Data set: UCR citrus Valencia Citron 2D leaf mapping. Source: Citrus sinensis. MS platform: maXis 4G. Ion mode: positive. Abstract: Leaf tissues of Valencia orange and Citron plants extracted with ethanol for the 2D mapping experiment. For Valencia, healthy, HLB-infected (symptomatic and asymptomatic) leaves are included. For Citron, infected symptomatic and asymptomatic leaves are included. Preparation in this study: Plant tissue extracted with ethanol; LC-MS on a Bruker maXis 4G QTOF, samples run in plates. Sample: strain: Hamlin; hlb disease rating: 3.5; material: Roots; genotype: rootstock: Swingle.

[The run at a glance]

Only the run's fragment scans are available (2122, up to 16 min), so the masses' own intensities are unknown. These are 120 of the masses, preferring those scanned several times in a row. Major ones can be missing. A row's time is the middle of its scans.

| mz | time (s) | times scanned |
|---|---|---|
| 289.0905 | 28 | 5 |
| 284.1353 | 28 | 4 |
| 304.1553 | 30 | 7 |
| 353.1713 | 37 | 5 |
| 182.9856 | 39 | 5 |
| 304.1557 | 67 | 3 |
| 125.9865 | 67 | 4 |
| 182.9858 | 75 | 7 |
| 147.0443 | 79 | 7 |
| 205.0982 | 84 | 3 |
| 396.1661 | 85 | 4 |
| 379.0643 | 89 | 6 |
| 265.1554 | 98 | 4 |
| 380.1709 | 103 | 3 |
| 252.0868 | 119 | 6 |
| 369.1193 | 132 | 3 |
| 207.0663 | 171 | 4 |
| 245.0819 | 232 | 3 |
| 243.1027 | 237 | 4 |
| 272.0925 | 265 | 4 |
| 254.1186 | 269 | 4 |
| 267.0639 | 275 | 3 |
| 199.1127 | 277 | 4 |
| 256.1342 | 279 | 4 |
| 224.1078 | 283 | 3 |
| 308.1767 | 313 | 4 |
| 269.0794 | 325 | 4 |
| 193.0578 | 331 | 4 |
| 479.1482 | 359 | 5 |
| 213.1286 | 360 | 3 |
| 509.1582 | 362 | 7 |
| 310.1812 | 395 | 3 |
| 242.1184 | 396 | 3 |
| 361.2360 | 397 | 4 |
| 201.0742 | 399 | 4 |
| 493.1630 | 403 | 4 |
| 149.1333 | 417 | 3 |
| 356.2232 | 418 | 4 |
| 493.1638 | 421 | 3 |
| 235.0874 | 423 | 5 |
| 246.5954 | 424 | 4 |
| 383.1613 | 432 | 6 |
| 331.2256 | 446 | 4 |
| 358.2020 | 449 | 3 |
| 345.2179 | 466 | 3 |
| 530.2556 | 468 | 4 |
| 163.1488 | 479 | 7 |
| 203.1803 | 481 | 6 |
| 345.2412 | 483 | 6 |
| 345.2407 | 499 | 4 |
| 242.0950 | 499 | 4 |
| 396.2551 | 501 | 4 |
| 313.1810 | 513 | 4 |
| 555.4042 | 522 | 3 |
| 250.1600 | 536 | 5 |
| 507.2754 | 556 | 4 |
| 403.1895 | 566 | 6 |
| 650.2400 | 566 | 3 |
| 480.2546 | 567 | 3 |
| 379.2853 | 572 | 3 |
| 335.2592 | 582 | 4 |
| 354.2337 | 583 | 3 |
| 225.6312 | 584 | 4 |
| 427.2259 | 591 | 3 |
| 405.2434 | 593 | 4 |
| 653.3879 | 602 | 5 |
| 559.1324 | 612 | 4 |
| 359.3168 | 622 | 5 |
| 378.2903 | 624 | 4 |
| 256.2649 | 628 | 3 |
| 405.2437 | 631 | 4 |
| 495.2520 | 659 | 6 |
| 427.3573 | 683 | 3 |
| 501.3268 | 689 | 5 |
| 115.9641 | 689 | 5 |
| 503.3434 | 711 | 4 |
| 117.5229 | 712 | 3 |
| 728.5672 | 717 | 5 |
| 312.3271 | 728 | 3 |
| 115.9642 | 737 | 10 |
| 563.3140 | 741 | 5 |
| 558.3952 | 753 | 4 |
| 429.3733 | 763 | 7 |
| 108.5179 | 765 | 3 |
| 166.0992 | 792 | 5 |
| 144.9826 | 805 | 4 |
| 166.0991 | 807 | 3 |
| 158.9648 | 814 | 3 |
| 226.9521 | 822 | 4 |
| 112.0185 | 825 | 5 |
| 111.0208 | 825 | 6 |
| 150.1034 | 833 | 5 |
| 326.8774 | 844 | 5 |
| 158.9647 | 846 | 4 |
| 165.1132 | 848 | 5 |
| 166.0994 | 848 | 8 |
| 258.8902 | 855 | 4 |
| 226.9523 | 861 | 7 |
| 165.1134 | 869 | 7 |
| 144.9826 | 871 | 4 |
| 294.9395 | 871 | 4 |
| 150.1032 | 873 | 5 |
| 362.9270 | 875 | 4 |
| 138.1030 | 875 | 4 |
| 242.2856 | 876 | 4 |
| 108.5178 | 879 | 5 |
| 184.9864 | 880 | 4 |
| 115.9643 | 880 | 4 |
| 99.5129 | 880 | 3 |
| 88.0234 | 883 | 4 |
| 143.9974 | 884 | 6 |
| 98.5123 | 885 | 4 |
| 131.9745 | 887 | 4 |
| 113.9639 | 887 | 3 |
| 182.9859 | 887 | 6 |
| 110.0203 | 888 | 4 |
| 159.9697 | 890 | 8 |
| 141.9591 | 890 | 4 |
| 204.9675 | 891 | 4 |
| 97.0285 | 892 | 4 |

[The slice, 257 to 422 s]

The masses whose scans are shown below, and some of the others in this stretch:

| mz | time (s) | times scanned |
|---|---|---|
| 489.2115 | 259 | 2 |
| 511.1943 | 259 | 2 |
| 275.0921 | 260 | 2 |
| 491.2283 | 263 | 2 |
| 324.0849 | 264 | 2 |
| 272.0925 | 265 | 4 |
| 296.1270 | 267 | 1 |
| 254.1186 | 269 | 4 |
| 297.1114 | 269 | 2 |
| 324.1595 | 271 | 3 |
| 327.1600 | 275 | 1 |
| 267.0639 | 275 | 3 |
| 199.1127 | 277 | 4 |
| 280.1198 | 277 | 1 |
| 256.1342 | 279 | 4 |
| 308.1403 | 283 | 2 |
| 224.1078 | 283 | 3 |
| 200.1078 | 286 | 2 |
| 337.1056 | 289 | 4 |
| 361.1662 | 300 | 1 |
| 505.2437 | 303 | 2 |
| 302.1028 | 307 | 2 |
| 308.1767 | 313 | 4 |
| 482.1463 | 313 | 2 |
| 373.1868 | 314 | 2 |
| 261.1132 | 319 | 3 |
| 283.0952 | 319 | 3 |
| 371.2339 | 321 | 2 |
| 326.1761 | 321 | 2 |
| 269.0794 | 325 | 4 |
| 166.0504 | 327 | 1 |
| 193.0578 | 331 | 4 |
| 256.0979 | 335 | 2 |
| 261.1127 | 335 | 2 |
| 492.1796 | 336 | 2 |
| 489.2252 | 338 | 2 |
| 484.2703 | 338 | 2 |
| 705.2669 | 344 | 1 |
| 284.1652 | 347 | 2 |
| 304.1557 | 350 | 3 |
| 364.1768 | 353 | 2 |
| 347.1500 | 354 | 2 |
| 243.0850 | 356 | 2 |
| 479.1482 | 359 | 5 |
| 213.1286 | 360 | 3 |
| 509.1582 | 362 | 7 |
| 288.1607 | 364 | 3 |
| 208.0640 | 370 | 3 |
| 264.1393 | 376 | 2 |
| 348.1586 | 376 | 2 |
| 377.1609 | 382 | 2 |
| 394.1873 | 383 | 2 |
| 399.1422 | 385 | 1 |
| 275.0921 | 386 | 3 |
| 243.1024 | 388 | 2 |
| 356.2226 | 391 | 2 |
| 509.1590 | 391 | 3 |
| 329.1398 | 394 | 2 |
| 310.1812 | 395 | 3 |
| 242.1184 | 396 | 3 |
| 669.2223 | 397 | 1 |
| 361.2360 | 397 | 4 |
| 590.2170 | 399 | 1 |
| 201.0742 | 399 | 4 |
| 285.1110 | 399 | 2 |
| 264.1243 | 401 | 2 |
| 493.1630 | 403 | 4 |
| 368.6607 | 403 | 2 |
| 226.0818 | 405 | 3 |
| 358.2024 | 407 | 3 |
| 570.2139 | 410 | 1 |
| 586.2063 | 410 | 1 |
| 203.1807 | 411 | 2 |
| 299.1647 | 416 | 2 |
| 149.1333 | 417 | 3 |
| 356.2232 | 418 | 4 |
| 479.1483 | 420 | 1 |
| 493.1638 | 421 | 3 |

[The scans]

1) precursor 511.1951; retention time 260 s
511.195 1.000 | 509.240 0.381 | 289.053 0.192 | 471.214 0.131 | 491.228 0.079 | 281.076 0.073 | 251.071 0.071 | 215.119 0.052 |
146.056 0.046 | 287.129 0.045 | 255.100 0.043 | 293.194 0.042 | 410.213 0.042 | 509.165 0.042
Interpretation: Best ion formula, uncertain: C26H32NaO9+. This scan alone may not settle the call.

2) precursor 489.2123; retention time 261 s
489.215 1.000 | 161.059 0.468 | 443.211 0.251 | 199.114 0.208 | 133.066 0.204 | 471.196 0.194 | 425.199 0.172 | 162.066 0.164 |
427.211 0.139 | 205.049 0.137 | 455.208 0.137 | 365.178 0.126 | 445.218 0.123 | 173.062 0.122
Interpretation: Best ion formula, uncertain: C26H33O9+.

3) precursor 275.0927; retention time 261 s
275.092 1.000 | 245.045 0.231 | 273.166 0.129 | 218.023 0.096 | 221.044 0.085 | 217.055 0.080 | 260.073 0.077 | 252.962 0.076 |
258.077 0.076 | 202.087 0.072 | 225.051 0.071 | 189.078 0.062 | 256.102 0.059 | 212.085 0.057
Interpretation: Ion formula C15H15O5+; adduct and structure open. This scan alone may not settle the call.

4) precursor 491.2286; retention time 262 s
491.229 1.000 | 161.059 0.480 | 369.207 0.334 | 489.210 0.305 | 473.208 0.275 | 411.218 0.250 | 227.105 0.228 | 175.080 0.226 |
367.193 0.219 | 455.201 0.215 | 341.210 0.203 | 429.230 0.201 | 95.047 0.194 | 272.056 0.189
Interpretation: Best ion formula, uncertain: C26H35O9+. Confidence 0.61.
Possible structures for C26H34O9 [M+H]+ (probability): Deacetylnomilinic acid, CC(C)(O)C1CC(=O)C2(C)C(CCC3(C)C(c4ccoc4)OC(=O)C4OC432)C1(C)C(O)CC(=O)O: 10%; none of these: 90%
Peak assignments: 491.229 C26H35O9+ precursor; 429.230 C25H33O6+ (CH2O3 lost); 411.218 C25H31O5+ (CH4O4 lost); 369.207 C23H29O4+; 341.210 C22H29O3+; 227.105 C15H15O2+; 161.059 C10H9O2+

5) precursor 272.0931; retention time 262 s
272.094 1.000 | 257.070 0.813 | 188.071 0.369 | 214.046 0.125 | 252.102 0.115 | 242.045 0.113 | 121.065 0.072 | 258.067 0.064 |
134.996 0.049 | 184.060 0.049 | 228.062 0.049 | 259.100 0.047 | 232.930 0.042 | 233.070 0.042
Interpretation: Best ion formula, uncertain: C15H14NO4+. Confidence 0.65.
Peak assignments: 272.094 C15H14NO4+ precursor; 242.045 C13H8NO4+ (C2H6 lost); 188.071 C11H10NO2+ (C4H4O2 lost); 184.060 C8H10NO4+ (C7H4 lost); 121.065 C8H9O+

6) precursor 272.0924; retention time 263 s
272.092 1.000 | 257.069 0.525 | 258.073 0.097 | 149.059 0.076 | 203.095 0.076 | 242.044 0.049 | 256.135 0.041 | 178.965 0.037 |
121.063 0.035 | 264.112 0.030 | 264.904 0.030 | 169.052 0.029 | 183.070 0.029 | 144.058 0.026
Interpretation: Ion C15H14NO4+, likely [M+H]+ of C15H13NO4; structure open. This scan alone may not settle the call. Confidence 0.93.
Peak assignments: 272.092 C15H14NO4+ precursor; 242.044 C13H8NO4+ (C2H6 lost); 149.059 C9H9O2+

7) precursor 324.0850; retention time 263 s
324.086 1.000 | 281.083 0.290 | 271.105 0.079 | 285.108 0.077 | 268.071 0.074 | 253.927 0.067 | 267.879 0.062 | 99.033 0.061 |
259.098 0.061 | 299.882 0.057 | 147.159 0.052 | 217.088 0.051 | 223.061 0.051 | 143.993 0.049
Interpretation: Ion formula C16H15NNaO5+; adduct and structure open. Another ion of the same compound would help confirm this.

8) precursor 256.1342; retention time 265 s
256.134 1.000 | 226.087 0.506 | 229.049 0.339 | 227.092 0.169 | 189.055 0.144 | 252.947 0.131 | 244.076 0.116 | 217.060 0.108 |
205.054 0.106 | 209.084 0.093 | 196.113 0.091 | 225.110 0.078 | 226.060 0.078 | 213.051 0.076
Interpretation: Best ion formula, uncertain: C16H18NO2+.

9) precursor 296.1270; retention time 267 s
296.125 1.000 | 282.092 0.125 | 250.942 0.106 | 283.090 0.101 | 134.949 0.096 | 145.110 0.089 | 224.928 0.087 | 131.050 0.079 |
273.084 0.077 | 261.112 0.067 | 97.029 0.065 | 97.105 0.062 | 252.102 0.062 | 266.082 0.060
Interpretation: Best ion formula, uncertain: C16H19NNaO3+. Another ion of the same compound would help confirm this.

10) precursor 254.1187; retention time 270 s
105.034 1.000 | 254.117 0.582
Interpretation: Best ion formula, uncertain: C16H16NO2+. This scan alone may not settle the call. Confidence 0.81.
Peak assignments: 254.117 C16H16NO2+ precursor; 105.034 C7H5O+

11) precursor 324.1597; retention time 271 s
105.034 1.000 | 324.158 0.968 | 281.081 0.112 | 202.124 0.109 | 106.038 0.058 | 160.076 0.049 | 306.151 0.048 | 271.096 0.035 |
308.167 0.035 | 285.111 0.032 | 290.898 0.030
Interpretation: Best ion formula, uncertain: C20H22NO3+. Confidence 0.52.
Peak assignments: 324.158 C20H22NO3+ precursor; 306.151 C20H20NO2+ (H2O lost); 202.124 C13H16NO+; 160.076 C10H10NO+; 105.034 C7H5O+

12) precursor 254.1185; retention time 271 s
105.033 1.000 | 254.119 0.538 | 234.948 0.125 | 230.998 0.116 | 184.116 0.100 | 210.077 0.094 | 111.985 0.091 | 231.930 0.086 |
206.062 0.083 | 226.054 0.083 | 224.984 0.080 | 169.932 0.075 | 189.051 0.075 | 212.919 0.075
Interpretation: Best ion formula, uncertain: C16H16NO2+. This scan alone may not settle the call. Confidence 0.81.
Peak assignments: 254.119 C16H16NO2+ precursor; 105.033 C7H5O+

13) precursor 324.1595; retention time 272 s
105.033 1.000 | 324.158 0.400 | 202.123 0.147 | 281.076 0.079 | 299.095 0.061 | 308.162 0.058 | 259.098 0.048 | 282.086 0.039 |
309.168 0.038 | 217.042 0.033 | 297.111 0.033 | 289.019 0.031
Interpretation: Ion C20H22NO3+, likely [M+H]+ of C20H21NO3; structure open. Confidence 0.80.
Peak assignments: 324.158 C20H22NO3+ precursor; 202.123 C13H16NO+; 105.033 C7H5O+

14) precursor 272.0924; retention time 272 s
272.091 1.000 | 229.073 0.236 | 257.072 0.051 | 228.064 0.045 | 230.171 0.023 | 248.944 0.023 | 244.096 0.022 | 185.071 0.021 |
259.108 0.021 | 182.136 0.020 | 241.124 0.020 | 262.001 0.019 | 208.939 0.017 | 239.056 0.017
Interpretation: Best ion formula, uncertain: C15H14NO4+. Confidence 0.63.
Possible structures for C15H13NO4 [M+H]+ (probability): Pummeline, COc1cc(O)c2c(=O)c3ccc(O)cc3n(C)c2c1: 5%; 4-hydroxy-2,7-dimethoxy-10H-acridin-9-one, COc1ccc2[nH]c3c(O)cc(OC)cc3c(=O)c2c1: 4%; 7-amino-1,3-dimethoxyxanthen-9-one, COc1cc(OC)c2c(=O)c3cc(N)ccc3oc2c1: 4%; none of these: 87%
Peak assignments: 272.091 C15H14NO4+ precursor; 244.096 C14H14NO3+ (CO lost); 228.064 C13H10NO3+ (C2H4O lost)

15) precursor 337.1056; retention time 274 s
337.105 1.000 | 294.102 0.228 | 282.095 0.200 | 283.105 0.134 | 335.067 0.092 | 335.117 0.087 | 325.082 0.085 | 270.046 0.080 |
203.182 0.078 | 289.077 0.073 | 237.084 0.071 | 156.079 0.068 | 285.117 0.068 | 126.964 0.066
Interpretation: Best ion formula, uncertain: C18H18NaO5+. Another ion of the same compound would help confirm this.

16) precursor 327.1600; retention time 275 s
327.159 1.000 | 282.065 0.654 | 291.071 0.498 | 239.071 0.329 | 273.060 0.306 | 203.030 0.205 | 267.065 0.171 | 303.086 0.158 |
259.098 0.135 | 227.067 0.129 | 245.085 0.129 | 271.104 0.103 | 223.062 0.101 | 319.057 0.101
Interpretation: Ion formula C20H23O4+; adduct and structure open. This scan alone may not settle the call. Some main peaks are unassigned, so the spectrum may be mixed.

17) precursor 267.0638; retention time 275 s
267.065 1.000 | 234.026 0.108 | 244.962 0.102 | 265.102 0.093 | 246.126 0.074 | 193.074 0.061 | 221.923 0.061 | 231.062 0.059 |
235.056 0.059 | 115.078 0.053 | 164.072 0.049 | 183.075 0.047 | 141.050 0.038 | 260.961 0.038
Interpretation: Best ion formula, uncertain: C14H12NaO4+. Another ion of the same compound would help confirm this.

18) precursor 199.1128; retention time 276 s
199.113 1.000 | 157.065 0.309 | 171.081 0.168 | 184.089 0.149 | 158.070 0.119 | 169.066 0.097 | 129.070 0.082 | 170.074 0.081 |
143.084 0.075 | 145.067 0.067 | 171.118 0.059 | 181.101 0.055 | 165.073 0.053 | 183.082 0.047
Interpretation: Ion formula C14H15O+; adduct and structure open. This scan alone may not settle the call. Confidence 0.98.
Peak assignments: 199.113 C14H15O+ precursor; 181.101 C14H13+ (H2O lost); 171.081 C12H11O+ (C2H4 lost); 169.066 C12H9O+ (C2H6 lost); 157.065 C11H9O+ (C3H6 lost); 129.070 C10H9+ (C4H6O lost)

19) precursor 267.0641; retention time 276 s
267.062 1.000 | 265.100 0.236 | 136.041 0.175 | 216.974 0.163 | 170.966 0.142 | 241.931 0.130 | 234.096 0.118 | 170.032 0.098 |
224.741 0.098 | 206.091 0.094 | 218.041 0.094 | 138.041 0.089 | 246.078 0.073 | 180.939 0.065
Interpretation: Best ion formula, uncertain: C14H12NaO4+. Another ion of the same compound would help confirm this.

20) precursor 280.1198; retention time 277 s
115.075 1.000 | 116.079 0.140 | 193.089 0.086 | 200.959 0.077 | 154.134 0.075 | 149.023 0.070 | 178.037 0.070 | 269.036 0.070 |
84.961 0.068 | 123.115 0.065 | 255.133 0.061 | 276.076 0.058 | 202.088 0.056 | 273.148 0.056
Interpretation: Candidate ion formulas, none certain: C11H22NO5S+, score 0.17; C14H18NO5+, score 0.14. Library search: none.

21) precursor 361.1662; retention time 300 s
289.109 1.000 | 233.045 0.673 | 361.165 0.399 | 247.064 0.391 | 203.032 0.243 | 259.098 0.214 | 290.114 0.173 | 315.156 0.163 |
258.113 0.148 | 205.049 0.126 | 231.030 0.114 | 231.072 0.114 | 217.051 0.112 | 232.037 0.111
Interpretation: Ion C20H25O6+, likely [M+H]+ of C20H24O6; structure open. Confidence 0.93.
Peak assignments: 361.165 C20H25O6+ precursor; 315.156 C19H23O4+ (CH2O2 lost); 289.109 C16H17O5+ (C4H8O lost); 259.098 C15H15O4+; 233.045 C12H9O5+; 231.030 C12H7O5+; 217.051 C12H9O4+; 205.049 C11H9O4+; 203.032 C11H7O4+

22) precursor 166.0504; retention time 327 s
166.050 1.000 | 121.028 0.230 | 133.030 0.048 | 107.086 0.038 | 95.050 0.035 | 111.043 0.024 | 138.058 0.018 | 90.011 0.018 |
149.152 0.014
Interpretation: Ion formula C8H8NO3+; adduct and structure open. Confidence 1.00.
Peak assignments: 166.050 C8H8NO3+ precursor; 121.028 C7H5O2+ (CH3NO lost); 111.043 C6H7O2+ (C2HNO lost); 95.050 C6H7O+ (C2HNO2 lost)

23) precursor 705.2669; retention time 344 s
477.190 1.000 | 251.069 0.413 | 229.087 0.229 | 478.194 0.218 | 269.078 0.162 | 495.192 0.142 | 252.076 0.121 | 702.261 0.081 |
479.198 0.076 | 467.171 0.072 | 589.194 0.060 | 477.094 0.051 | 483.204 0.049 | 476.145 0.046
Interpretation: Candidate ion formulas, none certain: C42H41O10+, score 0.13. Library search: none.

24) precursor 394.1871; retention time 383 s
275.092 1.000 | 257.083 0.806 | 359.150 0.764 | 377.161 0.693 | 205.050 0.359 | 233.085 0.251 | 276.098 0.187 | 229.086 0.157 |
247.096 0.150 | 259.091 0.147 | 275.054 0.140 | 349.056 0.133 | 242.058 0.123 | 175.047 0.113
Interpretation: Ion C20H28NO7+, likely [M+NH4]+ of C20H24O7; structure open. Confidence 0.94. Class: Coumarins and derivatives.
Possible structures for C20H24O7 [M+NH4]+ (probability): Grandmarin isovalerate, COc1cc2c(c3oc(=O)ccc13)C(O)C(OC(=O)CC(C)C)C(C)(C)O2: 6%; COc1ccc2ccc(=O)oc2c1C1OC1C(C)(O)COC(=O)CC(C)C: 4%; none of these: 90%
Peak assignments: 377.161 C20H25O7+ (NH3 lost); 359.150 C20H23O6+ (H2O + NH3 lost); 275.092 C15H15O5+; 247.096 C14H15O4+; 229.086 C14H13O3+; 205.050 C11H9O4+

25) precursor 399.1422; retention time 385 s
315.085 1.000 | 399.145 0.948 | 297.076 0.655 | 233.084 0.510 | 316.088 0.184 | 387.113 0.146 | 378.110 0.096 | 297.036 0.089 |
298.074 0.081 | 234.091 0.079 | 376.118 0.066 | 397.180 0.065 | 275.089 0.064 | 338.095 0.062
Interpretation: Comes out with scan 24, and together they fit one molecule, C20H24O7, as [M+NH4]+ there and [M+Na]+ here. The ion is then C20H24NaO7+.
Peak assignments: 399.145 C20H24NaO7+ precursor; 297.036 C14H10NaO6+

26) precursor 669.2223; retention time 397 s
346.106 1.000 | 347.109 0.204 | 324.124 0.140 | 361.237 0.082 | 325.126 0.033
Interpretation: Ion formula C38H34N2NaO8+; adduct and structure open. Confidence 0.94.
Peak assignments: 324.124 C19H18NO4+

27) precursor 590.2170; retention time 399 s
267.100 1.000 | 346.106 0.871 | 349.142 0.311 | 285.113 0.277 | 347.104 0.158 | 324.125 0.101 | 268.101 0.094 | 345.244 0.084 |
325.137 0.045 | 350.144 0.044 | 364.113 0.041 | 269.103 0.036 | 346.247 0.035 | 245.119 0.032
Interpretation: Best ion formula, uncertain: C34H33NNaO7+. Confidence 0.65.
Peak assignments: 364.113 C19H19NNaO5+; 324.125 C19H18NO4+; 285.113 C17H17O4+

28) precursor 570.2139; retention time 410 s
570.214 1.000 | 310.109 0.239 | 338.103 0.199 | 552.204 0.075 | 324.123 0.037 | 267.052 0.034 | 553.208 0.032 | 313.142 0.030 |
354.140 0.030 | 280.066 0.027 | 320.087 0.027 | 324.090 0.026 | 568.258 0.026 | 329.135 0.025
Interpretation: Formula C26H28FN7O7 ([M+H]+), rings plus double bonds: 16. No structure assigned.
Peak assignments: 570.214 C26H29FN7O7+ precursor; 552.204 C26H27FN7O6+ (H2O lost)

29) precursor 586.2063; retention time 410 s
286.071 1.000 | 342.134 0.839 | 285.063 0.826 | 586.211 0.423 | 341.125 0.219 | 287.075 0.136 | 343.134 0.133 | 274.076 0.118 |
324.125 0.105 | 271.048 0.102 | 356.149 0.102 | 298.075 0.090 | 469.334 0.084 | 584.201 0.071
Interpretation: Ion C33H32NO9+, likely [M+H]+ of C33H31NO9; structure open. Confidence 0.92. Class: Quinolines and derivatives.
Peak assignments: 586.211 C33H32NO9+ precursor; 356.149 C20H22NO5+; 343.134 C23H19O3+; 342.134 C19H20NO5+; 324.125 C19H18NO4+; 286.071 C15H12NO5+

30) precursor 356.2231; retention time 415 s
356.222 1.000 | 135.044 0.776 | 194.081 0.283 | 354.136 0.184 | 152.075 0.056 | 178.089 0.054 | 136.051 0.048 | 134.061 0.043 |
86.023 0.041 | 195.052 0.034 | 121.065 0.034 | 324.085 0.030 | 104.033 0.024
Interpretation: Ion formula C22H30NO3+; adduct and structure open. Confidence 0.93.
Peak assignments: 356.222 C22H30NO3+ precursor; 194.081 C10H12NO3+; 135.044 C8H7O2+; 134.061 C8H8NO+; 121.065 C8H9O+; 86.023 C3H4NO2+

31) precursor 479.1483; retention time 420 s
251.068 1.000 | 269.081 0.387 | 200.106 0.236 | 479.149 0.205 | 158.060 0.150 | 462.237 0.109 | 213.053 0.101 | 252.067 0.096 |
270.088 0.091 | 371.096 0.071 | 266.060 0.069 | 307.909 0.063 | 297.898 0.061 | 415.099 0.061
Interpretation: Ion formula C28H24NaO6+; adduct and structure open. This scan alone may not settle the call. Confidence 0.97.
Peak assignments: 479.149 C28H24NaO6+ precursor; 269.081 C16H13O4+; 251.068 C14H12NaO3+

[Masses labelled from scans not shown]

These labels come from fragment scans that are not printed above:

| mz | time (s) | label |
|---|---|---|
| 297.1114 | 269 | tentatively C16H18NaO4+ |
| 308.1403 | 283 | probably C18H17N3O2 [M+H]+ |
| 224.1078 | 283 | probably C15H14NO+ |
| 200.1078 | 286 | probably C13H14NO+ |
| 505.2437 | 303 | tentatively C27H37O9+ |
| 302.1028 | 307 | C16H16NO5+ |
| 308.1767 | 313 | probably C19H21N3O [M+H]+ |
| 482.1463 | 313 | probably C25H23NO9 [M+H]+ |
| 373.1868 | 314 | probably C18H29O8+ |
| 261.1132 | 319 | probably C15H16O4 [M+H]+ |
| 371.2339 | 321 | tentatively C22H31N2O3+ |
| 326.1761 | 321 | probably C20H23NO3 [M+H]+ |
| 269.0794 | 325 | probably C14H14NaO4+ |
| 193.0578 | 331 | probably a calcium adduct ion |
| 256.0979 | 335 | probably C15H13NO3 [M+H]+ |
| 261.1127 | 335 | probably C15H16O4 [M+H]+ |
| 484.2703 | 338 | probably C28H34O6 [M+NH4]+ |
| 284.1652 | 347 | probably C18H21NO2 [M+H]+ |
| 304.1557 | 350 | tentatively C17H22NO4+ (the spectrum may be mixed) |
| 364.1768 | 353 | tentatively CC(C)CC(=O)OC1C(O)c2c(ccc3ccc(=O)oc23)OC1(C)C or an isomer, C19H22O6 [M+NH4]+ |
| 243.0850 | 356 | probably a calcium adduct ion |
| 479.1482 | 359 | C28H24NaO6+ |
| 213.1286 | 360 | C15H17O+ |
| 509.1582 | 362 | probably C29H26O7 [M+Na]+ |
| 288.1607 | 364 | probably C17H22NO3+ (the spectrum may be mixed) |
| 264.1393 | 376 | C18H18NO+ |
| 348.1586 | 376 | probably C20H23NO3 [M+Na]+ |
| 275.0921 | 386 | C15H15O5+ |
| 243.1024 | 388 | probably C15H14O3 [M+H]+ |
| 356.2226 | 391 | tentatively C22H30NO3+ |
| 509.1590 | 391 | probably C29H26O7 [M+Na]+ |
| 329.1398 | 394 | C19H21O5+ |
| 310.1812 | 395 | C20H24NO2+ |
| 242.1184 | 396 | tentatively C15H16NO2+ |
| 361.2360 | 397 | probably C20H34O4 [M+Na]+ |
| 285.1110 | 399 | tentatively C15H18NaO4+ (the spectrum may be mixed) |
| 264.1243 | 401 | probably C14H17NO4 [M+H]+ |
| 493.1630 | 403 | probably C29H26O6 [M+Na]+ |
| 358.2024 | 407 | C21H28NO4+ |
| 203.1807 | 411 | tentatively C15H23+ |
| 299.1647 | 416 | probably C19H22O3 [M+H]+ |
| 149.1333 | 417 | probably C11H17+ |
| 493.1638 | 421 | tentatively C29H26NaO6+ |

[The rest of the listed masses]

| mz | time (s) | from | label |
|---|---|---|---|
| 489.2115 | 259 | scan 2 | tentatively C26H33O9+ |
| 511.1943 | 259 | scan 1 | tentatively C26H32NaO9+ |
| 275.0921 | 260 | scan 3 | probably C15H15O5+ |
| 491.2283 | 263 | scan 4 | tentatively C26H35O9+ |
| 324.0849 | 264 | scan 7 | probably C16H15NNaO5+ |
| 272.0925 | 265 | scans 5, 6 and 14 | probably C15H13NO4 [M+H]+ |
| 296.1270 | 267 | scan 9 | tentatively C16H19NNaO3+ |
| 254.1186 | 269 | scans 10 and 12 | tentatively C16H16NO2+ |
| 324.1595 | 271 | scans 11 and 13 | probably C20H21NO3 [M+H]+ |
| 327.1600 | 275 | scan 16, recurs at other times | probably C20H23O4+ (the spectrum may be mixed) (perhaps background, or a peak's tail) |
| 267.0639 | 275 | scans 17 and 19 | tentatively C14H12NaO4+ |
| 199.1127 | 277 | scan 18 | probably C14H15O+ |
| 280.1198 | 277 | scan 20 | not assigned |
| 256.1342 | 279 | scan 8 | tentatively C16H18NO2+ |
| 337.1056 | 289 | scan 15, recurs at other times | tentatively C18H18NaO5+ (perhaps background, or a peak's tail) |
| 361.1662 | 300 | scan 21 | probably C20H24O6 [M+H]+ |
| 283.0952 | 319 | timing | probably [M+Na]+ of the molecule that gives 261.1132 (C15H16O4) |
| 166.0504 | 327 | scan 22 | C8H8NO3+ |
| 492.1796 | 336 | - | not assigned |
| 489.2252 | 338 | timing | probably [M+Na]+ of the molecule that gives 484.2703 (C28H34O6) |
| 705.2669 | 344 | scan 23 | not assigned |
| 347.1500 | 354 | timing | probably [M+H]+ of the molecule that gives 364.1768 (C19H22O6) |
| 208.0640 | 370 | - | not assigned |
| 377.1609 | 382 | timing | probably [M+H]+ of the molecule that gives 394.1873 (C20H24O7) |
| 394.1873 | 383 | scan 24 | probably C20H24O7 [M+NH4]+ |
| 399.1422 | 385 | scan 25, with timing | probably [M+Na]+ of the molecule that gives 394.1873 (C20H24O7) |
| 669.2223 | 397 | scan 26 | C38H34N2NaO8+ |
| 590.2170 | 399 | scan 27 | tentatively C34H33NNaO7+ |
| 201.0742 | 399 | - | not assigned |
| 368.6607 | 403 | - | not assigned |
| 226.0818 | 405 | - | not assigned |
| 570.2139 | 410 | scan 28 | probably C26H28FN7O7 [M+H]+ |
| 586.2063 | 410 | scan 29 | probably C33H31NO9 [M+H]+ |
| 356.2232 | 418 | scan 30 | C22H30NO3+ |
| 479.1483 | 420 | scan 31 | probably C28H24NaO6+ |

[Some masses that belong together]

- At 319 s, 2 masses probably come from one molecule, C15H16O4: 261.1132 [M+H]+ and 283.0952 [M+Na]+.
- At 338 s, 2 masses probably come from one molecule, C28H34O6: 484.2703 [M+NH4]+ and 489.2252 [M+Na]+.
- At 353 s, 2 masses probably come from one molecule, tentatively CC(C)CC(=O)OC1C(O)c2c(ccc3ccc(=O)oc23)OC1(C)C or an isomer (C19H22O6): 364.1768 [M+NH4]+ and 347.1500 [M+H]+.
- At 383 s, 3 masses probably come from one molecule, C20H24O7: 394.1873 [M+NH4]+, 377.1609 [M+H]+ and 399.1422 [M+Na]+.